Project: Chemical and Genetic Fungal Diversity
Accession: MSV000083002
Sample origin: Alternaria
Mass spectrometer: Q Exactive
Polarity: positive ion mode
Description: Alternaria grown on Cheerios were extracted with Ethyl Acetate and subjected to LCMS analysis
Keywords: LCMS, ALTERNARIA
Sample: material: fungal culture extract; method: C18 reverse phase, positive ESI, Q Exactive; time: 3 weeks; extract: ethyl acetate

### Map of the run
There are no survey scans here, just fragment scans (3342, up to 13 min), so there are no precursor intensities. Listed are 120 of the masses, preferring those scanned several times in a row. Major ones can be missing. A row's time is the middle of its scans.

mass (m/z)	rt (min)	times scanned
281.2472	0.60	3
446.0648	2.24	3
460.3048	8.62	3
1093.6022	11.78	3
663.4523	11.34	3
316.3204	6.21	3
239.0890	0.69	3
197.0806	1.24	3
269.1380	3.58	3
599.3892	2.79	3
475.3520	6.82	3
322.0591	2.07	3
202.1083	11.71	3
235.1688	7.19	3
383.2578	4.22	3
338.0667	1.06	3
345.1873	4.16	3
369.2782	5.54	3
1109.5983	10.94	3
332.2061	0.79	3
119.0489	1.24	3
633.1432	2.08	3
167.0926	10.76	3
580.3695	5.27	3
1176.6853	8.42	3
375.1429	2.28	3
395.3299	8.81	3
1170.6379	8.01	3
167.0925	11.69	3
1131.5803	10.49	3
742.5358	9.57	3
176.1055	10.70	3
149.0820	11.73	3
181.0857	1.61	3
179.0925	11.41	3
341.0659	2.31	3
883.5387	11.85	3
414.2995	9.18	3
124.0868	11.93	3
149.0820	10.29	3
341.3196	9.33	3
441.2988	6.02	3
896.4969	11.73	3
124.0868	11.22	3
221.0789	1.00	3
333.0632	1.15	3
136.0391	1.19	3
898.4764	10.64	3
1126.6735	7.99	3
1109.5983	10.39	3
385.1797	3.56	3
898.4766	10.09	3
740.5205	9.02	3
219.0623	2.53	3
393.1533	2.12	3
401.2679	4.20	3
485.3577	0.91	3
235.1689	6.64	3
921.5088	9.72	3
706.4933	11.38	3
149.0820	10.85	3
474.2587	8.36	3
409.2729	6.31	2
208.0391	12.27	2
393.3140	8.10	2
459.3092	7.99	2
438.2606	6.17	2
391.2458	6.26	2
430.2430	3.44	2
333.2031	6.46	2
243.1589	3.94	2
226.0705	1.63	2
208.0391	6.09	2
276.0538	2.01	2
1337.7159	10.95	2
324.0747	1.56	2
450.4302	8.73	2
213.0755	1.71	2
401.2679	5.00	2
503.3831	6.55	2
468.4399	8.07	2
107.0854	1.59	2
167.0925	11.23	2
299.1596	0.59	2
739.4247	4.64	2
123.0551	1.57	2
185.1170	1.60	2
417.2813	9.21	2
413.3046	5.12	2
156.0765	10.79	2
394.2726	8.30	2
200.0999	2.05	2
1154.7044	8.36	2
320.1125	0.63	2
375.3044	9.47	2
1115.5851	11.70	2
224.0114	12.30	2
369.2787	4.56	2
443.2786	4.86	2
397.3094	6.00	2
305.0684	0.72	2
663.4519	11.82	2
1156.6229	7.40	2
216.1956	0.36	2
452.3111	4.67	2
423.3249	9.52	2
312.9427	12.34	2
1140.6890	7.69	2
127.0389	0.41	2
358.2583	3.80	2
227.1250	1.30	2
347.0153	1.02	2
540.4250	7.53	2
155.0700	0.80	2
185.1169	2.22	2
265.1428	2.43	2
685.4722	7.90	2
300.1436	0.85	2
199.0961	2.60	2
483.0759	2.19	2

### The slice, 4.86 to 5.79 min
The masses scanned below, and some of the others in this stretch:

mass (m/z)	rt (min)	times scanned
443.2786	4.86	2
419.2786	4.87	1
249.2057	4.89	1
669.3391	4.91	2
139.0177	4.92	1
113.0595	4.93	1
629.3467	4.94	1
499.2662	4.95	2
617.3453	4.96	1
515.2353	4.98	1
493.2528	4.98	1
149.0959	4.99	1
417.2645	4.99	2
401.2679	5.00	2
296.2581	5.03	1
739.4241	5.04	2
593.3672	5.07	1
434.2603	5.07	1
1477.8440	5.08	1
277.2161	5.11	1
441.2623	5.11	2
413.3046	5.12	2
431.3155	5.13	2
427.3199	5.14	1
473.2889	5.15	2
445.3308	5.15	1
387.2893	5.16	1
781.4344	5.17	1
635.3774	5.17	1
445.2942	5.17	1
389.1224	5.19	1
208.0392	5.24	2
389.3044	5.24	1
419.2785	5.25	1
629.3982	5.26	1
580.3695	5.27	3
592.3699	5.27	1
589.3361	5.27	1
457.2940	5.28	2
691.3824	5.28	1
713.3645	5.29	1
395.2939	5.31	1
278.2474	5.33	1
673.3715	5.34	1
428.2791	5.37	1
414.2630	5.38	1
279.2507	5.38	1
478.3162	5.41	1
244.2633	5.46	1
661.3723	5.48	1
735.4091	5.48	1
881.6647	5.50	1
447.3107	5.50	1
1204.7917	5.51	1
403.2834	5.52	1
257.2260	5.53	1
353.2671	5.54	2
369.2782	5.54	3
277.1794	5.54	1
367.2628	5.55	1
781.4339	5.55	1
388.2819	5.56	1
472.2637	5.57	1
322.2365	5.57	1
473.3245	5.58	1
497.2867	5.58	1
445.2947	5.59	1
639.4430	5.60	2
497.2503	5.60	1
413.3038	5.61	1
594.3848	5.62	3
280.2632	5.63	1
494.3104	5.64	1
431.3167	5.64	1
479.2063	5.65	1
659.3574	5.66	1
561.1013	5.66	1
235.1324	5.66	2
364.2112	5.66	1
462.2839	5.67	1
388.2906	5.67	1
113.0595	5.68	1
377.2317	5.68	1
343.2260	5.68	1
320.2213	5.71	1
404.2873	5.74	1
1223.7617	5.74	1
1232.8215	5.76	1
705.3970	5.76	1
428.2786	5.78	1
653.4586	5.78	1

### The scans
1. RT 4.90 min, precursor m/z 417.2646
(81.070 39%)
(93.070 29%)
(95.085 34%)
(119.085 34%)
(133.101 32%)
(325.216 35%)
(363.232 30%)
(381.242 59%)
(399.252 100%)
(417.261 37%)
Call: Tentative composition C25H37O5+. A better scan would help confirm this.
Annotated peaks: 81.070: C6H9+; 93.070: C7H9+; 95.085: C7H11+; 119.085: C9H11+; 133.101: C10H13+; 325.216: C22H29O2+; 363.232: C25H31O2+; 381.242: C25H33O3+; 399.252: C25H35O4+; 417.261: C25H37O5+ precursor

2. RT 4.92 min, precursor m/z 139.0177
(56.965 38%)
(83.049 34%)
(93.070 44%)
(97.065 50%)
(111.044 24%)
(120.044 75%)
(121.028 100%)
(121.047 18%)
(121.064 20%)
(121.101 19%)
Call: Reads as calcium adduct ion (CaC4H7N2O+). A better scan would help confirm this.

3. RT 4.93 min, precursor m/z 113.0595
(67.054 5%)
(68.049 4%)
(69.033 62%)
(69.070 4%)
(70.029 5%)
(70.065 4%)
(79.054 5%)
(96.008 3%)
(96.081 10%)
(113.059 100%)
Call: [M+H-H2O]+ of C6H10O3; best candidate, uncertain: (Hydroxyethyl)methacrylate, C=C(C)C(=O)OCCO.
Structure candidates for C6H10O3 [M+H-H2O]+, most likely first: (Hydroxyethyl)methacrylate, C=C(C)C(=O)OCCO, p=0.67; something else, p=0.33
Annotated peaks: 67.054: C5H7+; 69.033: C4H5O+; 69.070: C5H9+; 113.059: C6H9O2+ precursor

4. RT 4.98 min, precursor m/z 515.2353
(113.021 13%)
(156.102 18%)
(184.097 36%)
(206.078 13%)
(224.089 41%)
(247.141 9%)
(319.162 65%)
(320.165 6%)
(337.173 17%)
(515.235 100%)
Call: By mass alone: 156.102 C8H14NO2+. Formula: undetermined. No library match.

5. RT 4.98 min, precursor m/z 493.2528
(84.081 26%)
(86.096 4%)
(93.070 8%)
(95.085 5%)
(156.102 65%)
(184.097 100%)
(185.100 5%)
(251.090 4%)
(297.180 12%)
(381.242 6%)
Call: By mass alone: 156.102 C8H14NO2+, 93.070 C7H9+, 84.081 C5H10N+. Candidate ion formulas, none certain: C25H37N2O8+ 0.15. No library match.

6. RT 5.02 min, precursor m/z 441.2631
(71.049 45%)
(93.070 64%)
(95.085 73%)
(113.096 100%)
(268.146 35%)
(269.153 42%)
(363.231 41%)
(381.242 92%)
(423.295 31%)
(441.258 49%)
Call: Tentative composition C27H37O5+.
Annotated peaks: 71.049: C4H7O+; 93.070: C7H9+; 95.085: C7H11+; 113.096: C7H13O+; 268.146: C18H20O2+•; 269.153: C18H21O2+; 363.231: C25H31O2+; 381.242: C25H33O3+; 441.258: C27H37O5+ precursor

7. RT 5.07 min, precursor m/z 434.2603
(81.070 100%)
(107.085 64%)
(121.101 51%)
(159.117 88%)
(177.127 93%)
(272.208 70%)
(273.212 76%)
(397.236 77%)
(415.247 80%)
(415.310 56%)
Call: Tentative composition C25H37O6+. What was isolated is the M+1 isotope of that ion.

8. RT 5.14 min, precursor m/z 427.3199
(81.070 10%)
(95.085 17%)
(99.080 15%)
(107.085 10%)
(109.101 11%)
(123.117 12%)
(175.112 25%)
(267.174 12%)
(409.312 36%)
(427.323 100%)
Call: By mass alone: 123.117 C9H15+, 109.101 C8H13+, 107.085 C8H11+, 99.080 C6H11O+, 95.085 C7H11+, 81.070 C6H9+. Formula: undetermined. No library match.

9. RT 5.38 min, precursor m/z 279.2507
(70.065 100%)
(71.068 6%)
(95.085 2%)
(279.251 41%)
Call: Composition C18H32NO+; not identified further. What was isolated is the M+1 isotope of that ion.

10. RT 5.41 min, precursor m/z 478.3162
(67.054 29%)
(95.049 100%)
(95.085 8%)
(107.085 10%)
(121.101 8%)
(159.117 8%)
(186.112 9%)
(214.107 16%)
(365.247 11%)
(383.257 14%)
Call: Tentative composition C27H44NO6+.
Annotated peaks: 67.054: C5H7+; 95.049: C6H7O+; 95.085: C7H11+; 107.085: C8H11+; 121.101: C9H13+; 159.117: C12H15+; 186.112: C9H16NO3+; 214.107: C10H16NO4+; 365.247: C25H33O2+; 383.257: C25H35O3+

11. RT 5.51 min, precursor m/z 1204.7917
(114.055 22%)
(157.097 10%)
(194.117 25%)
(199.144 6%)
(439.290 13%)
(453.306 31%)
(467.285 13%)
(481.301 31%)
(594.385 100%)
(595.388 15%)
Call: Likely formula C30H51N5O7 ([2M+NH4]+, ion C60H106N11O14+). This ion alone may not settle the call.
Annotated peaks: 114.055: C5H8NO2+; 157.097: C7H13N2O2+; 194.117: C11H16NO2+; 199.144: C10H19N2O2+

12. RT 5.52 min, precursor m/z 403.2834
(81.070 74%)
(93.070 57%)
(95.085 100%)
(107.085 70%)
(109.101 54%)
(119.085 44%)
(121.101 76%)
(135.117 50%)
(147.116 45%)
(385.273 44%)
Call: [M+H]+ of C25H38O4; best candidate, uncertain: terpestacin, CC1=CCC2(C)C(=O)C(O)=C(C(C)CO)C2CC=C(C)C(O)CCC(C)=CCC1.
Structure candidates for C25H38O4 [M+H]+, most likely first: terpestacin, CC1=CCC2(C)C(=O)C(O)=C(C(C)CO)C2CC=C(C)C(O)CCC(C)=CCC1, p=0.51; something else, p=0.49
Annotated peaks: 81.070: C6H9+; 93.070: C7H9+; 95.085: C7H11+; 107.085: C8H11+; 109.101: C8H13+; 119.085: C9H11+; 121.101: C9H13+; 135.117: C10H15+; 147.116: C11H15+; 385.273: C25H37O3+

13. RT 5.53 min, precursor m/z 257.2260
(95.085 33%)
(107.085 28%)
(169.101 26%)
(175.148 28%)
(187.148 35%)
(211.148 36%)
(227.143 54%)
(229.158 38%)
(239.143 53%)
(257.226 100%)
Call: Tentative composition C19H29+. This ion alone may not settle the call.
Annotated peaks: 95.085: C7H11+; 107.085: C8H11+; 175.148: C13H19+; 187.148: C14H19+; 257.226: C19H29+ precursor

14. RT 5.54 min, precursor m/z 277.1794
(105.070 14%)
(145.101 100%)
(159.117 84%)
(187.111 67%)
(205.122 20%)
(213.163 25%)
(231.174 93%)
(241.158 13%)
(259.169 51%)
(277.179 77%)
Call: Composition C17H25O3+; not identified further.
Annotated peaks: 105.070: C8H9+; 145.101: C11H13+; 159.117: C12H15+; 187.111: C13H15O+; 205.122: C13H17O2+; 213.163: C16H21+; 231.174: C16H23O+; 241.158: C17H21O+; 259.169: C17H23O2+; 277.179: C17H25O3+ precursor

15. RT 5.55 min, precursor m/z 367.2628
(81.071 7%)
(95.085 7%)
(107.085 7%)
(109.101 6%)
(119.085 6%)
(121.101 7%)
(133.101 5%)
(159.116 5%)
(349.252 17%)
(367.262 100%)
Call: Elutes with scan 12, and the two masses fit one molecule, C25H38O4, as [M+H]+ there and [M+H-2H2O]+ here. The ion is then C25H35O2+.
Annotated peaks: 81.071: C6H9+; 95.085: C7H11+; 107.085: C8H11+; 109.101: C8H13+; 119.085: C9H11+; 121.101: C9H13+; 133.101: C10H13+; 159.116: C12H15+; 349.252: C25H33O+; 367.262: C25H35O2+ precursor

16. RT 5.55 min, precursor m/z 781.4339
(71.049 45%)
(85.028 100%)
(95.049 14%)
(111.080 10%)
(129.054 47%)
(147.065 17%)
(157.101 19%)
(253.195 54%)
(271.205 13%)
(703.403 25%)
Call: Likely formula C41H64O14 ([M+H]+, ion C41H65O14+). Class: Steroids and steroid derivatives.
Annotated peaks: 71.049: C4H7O+; 85.028: C4H5O2+; 95.049: C6H7O+; 111.080: C7H11O+; 129.054: C6H9O3+; 147.065: C6H11O4+; 157.101: C12H13+; 253.195: C19H25+; 271.205: C19H27O+; 703.403: C39H59O11+

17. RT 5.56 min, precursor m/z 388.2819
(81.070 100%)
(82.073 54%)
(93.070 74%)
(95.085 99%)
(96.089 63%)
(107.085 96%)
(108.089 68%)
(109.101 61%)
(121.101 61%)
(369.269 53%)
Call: By mass alone: 121.101 C9H13+, 109.101 C8H13+, 107.085 C8H11+, 95.085 C7H11+, 93.070 C7H9+, 81.070 C6H9+. Formula: undetermined. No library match.

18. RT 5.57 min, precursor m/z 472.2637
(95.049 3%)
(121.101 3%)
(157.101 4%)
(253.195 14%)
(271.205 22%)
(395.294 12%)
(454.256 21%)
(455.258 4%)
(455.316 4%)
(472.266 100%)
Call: Likely formula C25H39NO6 ([M+Na]+, ion C25H39NNaO6+).
Annotated peaks: 95.049: C6H7O+; 121.101: C9H13+; 157.101: C12H13+; 253.195: C19H25+; 271.205: C19H27O+; 454.256: C25H37NNaO5+; 472.266: C25H39NNaO6+ precursor

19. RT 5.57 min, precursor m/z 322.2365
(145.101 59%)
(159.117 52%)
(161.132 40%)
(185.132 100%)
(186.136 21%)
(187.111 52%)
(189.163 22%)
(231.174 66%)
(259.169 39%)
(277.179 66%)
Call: Tentative composition C19H32NO3+.
Annotated peaks: 145.101: C11H13+; 159.117: C12H15+; 161.132: C12H17+; 189.163: C14H21+; 231.174: C16H23O+; 259.169: C17H23O2+; 277.179: C17H25O3+

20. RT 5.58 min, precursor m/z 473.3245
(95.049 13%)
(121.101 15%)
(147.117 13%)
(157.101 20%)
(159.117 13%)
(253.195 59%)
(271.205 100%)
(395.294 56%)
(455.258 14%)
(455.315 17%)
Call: Composition C29H45O5+; not identified further. Possibly formed in the source.
Annotated peaks: 95.049: C6H7O+; 121.101: C9H13+; 147.117: C11H15+; 157.101: C12H13+; 159.117: C12H15+; 253.195: C19H25+; 271.205: C19H27O+; 395.294: C27H39O2+; 455.315: C29H43O4+

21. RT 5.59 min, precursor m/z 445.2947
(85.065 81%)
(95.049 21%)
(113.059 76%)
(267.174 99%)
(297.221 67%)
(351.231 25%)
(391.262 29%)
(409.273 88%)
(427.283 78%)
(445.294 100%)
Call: Composition C27H41O5+; not identified further.
Annotated peaks: 85.065: C5H9O+; 95.049: C6H7O+; 113.059: C6H9O2+; 267.174: C19H23O+; 297.221: C21H29O+; 351.231: C24H31O2+; 391.262: C27H35O2+; 409.273: C27H37O3+; 427.283: C27H39O4+; 445.294: C27H41O5+ precursor

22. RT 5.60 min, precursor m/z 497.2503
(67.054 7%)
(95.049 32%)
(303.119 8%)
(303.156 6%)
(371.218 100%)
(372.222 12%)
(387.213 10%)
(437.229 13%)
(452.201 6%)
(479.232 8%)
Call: Tentative composition C27H38NaO7+. A better scan would help confirm this.
Annotated peaks: 67.054: C5H7+; 95.049: C6H7O+; 303.119: C15H20NaO5+; 303.156: C16H24NaO4+; 371.218: C21H32NaO4+; 387.213: C21H32NaO5+; 437.229: C25H34NaO5+

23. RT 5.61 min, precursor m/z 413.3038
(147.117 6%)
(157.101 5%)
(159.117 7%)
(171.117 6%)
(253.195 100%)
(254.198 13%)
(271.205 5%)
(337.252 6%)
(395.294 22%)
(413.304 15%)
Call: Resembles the [M+H-H2O]+ spectrum of diosgenin (CC1CCC2(OC1)OC1CC3C4CC=C5CC(O)CCC5(C)C4CCC3(C)C1C2C, m/z 397.3101); the precursor differs by +O. That gives C27H41O3+. The formula is firmer than the structure.
Annotated peaks: 147.117: C11H15+; 157.101: C12H13+; 159.117: C12H15+; 171.117: C13H15+; 253.195: C19H25+; 271.205: C19H27O+; 395.294: C27H39O2+; 413.304: C27H41O3+ precursor

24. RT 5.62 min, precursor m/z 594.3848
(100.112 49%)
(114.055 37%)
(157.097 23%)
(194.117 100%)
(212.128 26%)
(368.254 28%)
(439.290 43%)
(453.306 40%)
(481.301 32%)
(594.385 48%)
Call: Likely formula C30H51N5O7 ([M+H]+, ion C30H52N5O7+).
Structure candidates for C30H51N5O7 [M+H]+, most likely first: Destruxin B, CCC(C)C1N=C(O)C2CCCN2C(=O)C(CC(C)C)OC(=O)CCN=C(O)C(C)N(C)C(=O)C(C(C)C)N(C)C1=O, p=0.10; Bursaphelocide-B, CCC(C)C1N=C(O)C2CCCN2C(=O)C(C(C)CC)OC(=O)CCN=C(O)C(C)N(C)C(=O)C(C(C)C)N(C)C1=O, p=0.05; something else, p=0.85
Annotated peaks: 100.112: C6H14N+; 114.055: C5H8NO2+; 157.097: C7H13N2O2+; 194.117: C11H16NO2+; 212.128: C11H18NO3+; 368.254: C19H34N3O4+; 439.290: C22H39N4O5+; 453.306: C23H41N4O5+; 481.301: C24H41N4O6+; 594.385: C30H52N5O7+ precursor

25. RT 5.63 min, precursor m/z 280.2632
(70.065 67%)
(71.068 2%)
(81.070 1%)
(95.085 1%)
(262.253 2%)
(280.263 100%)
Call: Composition C18H34NO+; not identified further.
Annotated peaks: 70.065: C4H8N+; 280.263: C18H34NO+ precursor

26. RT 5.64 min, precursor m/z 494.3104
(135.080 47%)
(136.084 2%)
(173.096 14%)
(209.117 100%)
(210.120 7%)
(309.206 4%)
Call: Likely CCCCOCCOCC(O)COc1ccc(C(C)(C)c2ccc(OCC(O)CO)cc2)cc1 (C27H40O7, [M+NH4]+).
Structure candidates for C27H40O7 [M+NH4]+, most likely first: CCCCOCCOCC(O)COc1ccc(C(C)(C)c2ccc(OCC(O)CO)cc2)cc1, p=0.78; something else, p=0.22
Annotated peaks: 135.080: C9H11O+; 173.096: C12H13O+; 209.117: C12H17O3+ from *C(C)(C)c1ccc(OCC(O)CO)cc1

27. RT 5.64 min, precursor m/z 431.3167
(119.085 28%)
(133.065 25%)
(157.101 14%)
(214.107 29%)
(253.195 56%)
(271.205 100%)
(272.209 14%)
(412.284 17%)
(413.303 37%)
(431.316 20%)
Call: Likely formula C27H42O4 ([M+H]+, ion C27H43O4+). Class: Steroids and steroid derivatives.
Annotated peaks: 119.085: C9H11+; 133.065: C9H9O+; 157.101: C12H13+; 253.195: C19H25+; 271.205: C19H27O+; 413.303: C27H41O3+; 431.316: C27H43O4+ precursor

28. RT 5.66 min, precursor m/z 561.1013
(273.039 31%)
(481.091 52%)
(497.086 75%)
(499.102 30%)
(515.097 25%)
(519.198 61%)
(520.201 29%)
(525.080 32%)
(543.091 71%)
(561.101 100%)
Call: Likely formula C29H20O12 ([M+H]+, ion C29H21O12+).
Structure candidates for C29H20O12 [M+H]+, most likely first: Alternarlactone B, COc1cc(O)c2c(c1)C1=CC(=O)C3(O)Oc4c(O)cc5oc(=O)c6c(O)cc(OC)cc6c5c4C3C1(C)OC2=O, p=0.13; Verrulactone E, COc1cc(O)c2c(c1)C1=CC(=O)C3(O)c4c(OC)cc(O)c5c(=O)oc6cc(O)c(O)c(c6c45)C3C1(C)OC2=O, p=0.10; something else, p=0.77
Annotated peaks: 273.039: C14H9O6+; 481.091: C28H17O8+; 497.086: C28H17O9+; 499.102: C28H19O9+; 515.097: C28H19O10+; 525.080: C29H17O10+; 543.091: C29H19O11+; 561.101: C29H21O12+ precursor

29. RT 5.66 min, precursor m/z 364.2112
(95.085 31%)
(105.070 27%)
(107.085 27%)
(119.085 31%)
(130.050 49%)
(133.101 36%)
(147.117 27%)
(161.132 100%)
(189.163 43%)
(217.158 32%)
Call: Composition C20H30NO5+; not identified further.
Annotated peaks: 95.085: C7H11+; 105.070: C8H9+; 107.085: C8H11+; 119.085: C9H11+; 130.050: C5H8NO3+; 133.101: C10H13+; 147.117: C11H15+; 161.132: C12H17+; 189.163: C14H21+; 217.158: C15H21O+

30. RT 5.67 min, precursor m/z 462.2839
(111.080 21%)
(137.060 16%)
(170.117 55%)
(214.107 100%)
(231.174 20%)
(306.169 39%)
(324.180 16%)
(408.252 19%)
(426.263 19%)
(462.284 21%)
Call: Composition C26H40NO6+; not identified further.
Annotated peaks: 111.080: C7H11O+; 137.060: C8H9O2+; 170.117: C9H16NO2+; 214.107: C10H16NO4+; 231.174: C16H23O+; 306.169: C17H24NO4+; 324.180: C17H26NO5+; 408.252: C26H34NO3+; 426.263: C26H36NO4+; 462.284: C26H40NO6+ precursor

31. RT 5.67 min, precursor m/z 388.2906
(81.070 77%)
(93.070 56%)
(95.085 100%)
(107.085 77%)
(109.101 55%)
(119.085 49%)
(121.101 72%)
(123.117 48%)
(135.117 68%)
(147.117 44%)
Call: Tentative composition C25H39O3+. What was isolated is the M+1 isotope of that ion.

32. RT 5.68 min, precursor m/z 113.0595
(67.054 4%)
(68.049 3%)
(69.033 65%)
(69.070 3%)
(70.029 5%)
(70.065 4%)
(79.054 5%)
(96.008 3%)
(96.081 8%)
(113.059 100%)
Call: [M+H-H2O]+ of C6H10O3; best candidate, uncertain: (Hydroxyethyl)methacrylate, C=C(C)C(=O)OCCO.
Structure candidates for C6H10O3 [M+H-H2O]+, most likely first: (Hydroxyethyl)methacrylate, C=C(C)C(=O)OCCO, p=0.67; something else, p=0.33
Annotated peaks: 67.054: C5H7+; 69.033: C4H5O+; 69.070: C5H9+; 113.059: C6H9O2+ precursor

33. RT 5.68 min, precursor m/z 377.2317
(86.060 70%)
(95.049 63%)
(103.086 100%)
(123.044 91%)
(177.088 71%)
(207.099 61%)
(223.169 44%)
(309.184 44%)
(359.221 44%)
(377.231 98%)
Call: Likely formula C22H32O5 ([M+H]+, ion C22H33O5+). Class: Prenol lipids.
Annotated peaks: 95.049: C6H7O+; 123.044: C7H7O2+; 223.169: C14H23O2+; 309.184: C21H25O2+; 359.221: C22H31O4+; 377.231: C22H33O5+ precursor

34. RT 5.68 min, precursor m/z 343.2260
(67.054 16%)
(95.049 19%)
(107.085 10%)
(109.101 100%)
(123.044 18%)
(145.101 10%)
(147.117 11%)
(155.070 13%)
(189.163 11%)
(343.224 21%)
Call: Composition C22H31O3+; not identified further.
Annotated peaks: 67.054: C5H7+; 95.049: C6H7O+; 107.085: C8H11+; 109.101: C8H13+; 123.044: C7H7O2+; 145.101: C11H13+; 147.117: C11H15+; 155.070: C8H11O3+; 189.163: C14H21+; 343.224: C22H31O3+ precursor

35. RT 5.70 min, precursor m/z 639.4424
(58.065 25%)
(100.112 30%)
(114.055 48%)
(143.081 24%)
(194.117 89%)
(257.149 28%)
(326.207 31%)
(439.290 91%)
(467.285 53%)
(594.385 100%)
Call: [M+NH4]+ of C32H55N5O7; a weak lead is Homodestcardin, CCC(C)C1NC(=O)C2C(C)CCN2C(=O)C(CC(C)C)OC(=O)CCNC(=O)C(C)N(C)C(=O)C(C(C)CC)N(C)C1=O or something close to it.
Annotated peaks: 58.065: C3H8N+; 100.112: C6H14N+; 114.055: C5H8NO2+; 143.081: C6H11N2O2+; 194.117: C11H16NO2+; 257.149: C12H21N2O4+; 326.207: C16H28N3O4+; 439.290: C22H39N4O5+; 467.285: C23H39N4O6+; 594.385: C30H52N5O7+

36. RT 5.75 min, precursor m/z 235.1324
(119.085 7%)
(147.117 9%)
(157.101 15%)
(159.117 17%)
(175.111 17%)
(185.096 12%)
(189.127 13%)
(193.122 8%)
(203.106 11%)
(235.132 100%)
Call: Composition C14H19O3+; not identified further. Class: Pyrans.
Annotated peaks: 119.085: C9H11+; 147.117: C11H15+; 157.101: C12H13+; 159.117: C12H15+; 175.111: C12H15O+; 185.096: C13H13O+; 189.127: C13H17O+; 193.122: C12H17O2+; 203.106: C13H15O2+; 235.132: C14H19O3+ precursor

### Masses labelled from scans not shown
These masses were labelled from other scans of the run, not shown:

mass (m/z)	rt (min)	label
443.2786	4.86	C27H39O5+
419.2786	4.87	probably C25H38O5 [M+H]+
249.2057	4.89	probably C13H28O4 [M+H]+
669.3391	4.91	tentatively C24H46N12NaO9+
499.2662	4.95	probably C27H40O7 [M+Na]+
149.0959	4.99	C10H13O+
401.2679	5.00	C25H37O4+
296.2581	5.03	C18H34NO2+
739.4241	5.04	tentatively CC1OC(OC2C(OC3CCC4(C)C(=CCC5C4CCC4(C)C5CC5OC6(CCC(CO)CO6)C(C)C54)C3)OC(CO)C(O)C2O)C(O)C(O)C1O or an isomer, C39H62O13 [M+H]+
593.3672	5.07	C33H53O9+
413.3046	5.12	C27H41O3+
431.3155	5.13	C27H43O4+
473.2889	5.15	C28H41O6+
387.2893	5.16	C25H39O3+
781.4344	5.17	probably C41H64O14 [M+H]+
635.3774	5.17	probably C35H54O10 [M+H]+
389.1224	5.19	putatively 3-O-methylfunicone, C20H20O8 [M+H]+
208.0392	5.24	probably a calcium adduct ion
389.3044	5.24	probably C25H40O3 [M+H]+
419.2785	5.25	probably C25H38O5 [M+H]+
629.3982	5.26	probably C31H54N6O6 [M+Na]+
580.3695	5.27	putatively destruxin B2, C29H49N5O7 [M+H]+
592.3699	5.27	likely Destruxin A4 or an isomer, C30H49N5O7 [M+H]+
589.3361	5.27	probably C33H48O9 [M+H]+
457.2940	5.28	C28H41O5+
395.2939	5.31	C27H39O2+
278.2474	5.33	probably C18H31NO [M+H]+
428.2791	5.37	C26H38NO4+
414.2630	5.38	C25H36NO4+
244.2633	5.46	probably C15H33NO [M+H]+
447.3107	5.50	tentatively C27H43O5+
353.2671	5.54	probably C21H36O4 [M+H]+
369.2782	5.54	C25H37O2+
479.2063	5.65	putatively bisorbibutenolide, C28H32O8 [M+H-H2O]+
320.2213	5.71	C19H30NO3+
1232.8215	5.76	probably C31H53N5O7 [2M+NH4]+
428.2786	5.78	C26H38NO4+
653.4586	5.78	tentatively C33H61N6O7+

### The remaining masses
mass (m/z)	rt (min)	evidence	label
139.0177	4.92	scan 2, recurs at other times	probably a calcium adduct ion (perhaps background, or a peak's tail)
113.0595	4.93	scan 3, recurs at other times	tentatively (Hydroxyethyl)methacrylate, C6H10O3 [M+H-H2O]+, usually a lab contaminant (perhaps background, or a peak's tail)
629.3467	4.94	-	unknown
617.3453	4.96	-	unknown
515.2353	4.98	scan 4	unknown
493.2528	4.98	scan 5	unknown
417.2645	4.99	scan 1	tentatively C25H37O5+
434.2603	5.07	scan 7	perhaps an isotope peak of C25H37O6+
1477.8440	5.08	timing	probably [2M+H]+ of the molecule that gives 739.4241 (C39H62O13)
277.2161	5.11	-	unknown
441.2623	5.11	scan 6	tentatively C27H37O5+
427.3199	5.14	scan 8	unknown
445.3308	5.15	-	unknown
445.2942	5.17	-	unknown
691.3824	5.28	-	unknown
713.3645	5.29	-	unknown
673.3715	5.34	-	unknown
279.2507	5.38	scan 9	perhaps an isotope peak of C18H32NO+
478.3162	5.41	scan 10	tentatively C27H44NO6+
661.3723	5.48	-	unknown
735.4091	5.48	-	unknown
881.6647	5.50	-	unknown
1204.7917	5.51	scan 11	probably C30H51N5O7 [2M+NH4]+
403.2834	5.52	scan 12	tentatively terpestacin, C25H38O4 [M+H]+
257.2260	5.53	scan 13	tentatively C19H29+
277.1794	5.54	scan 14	C17H25O3+
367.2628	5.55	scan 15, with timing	probably [M+H-2H2O]+ of the molecule that gives 403.2834 (tentatively terpestacin)
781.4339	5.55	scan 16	probably C41H64O14 [M+H]+
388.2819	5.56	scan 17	unknown
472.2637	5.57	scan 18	probably C25H39NO6 [M+Na]+
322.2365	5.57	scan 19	tentatively C19H32NO3+
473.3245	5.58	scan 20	C29H45O5+
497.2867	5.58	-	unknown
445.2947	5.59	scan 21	C27H41O5+
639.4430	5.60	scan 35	tentatively Homodestcardin or an isomer, C32H55N5O7 [M+NH4]+
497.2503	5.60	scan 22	tentatively C27H38NaO7+
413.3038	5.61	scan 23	C27H41O3+
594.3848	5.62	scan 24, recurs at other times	probably C30H51N5O7 [M+H]+ (perhaps background, or a peak's tail)
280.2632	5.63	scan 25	C18H34NO+
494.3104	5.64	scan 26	likely CCCCOCCOCC(O)COc1ccc(C(C)(C)c2ccc(OCC(O)CO)cc2)cc1, C27H40O7 [M+NH4]+, usually a lab contaminant
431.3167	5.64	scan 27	probably C27H42O4 [M+H]+
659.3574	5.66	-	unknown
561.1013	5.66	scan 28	probably C29H20O12 [M+H]+
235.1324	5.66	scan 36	C14H19O3+
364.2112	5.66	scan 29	C20H30NO5+
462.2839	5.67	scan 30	C26H40NO6+
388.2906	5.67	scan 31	perhaps an isotope peak of C25H39O3+
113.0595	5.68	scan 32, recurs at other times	tentatively (Hydroxyethyl)methacrylate, C6H10O3 [M+H-H2O]+, usually a lab contaminant (perhaps background, or a peak's tail)
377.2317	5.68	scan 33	probably C22H32O5 [M+H]+
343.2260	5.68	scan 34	C22H31O3+
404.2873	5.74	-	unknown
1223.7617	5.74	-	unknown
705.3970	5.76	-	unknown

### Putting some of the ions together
- At 5.04 min, 2 masses probably come from one molecule, tentatively CC1OC(OC2C(OC3CCC4(C)C(=CCC5C4CCC4(C)C5CC5OC6(CCC(CO)CO6)C(C)C54)C3)OC(CO)C(O)C2O)C(O)C(O)C1O or an isomer (C39H62O13): 739.4241 [M+H]+ and 1477.8440 [2M+H]+.
- At 5.52 min, 2 masses probably come from one molecule, tentatively terpestacin (C25H38O4): 403.2834 [M+H]+ and 367.2628 [M+H-2H2O]+.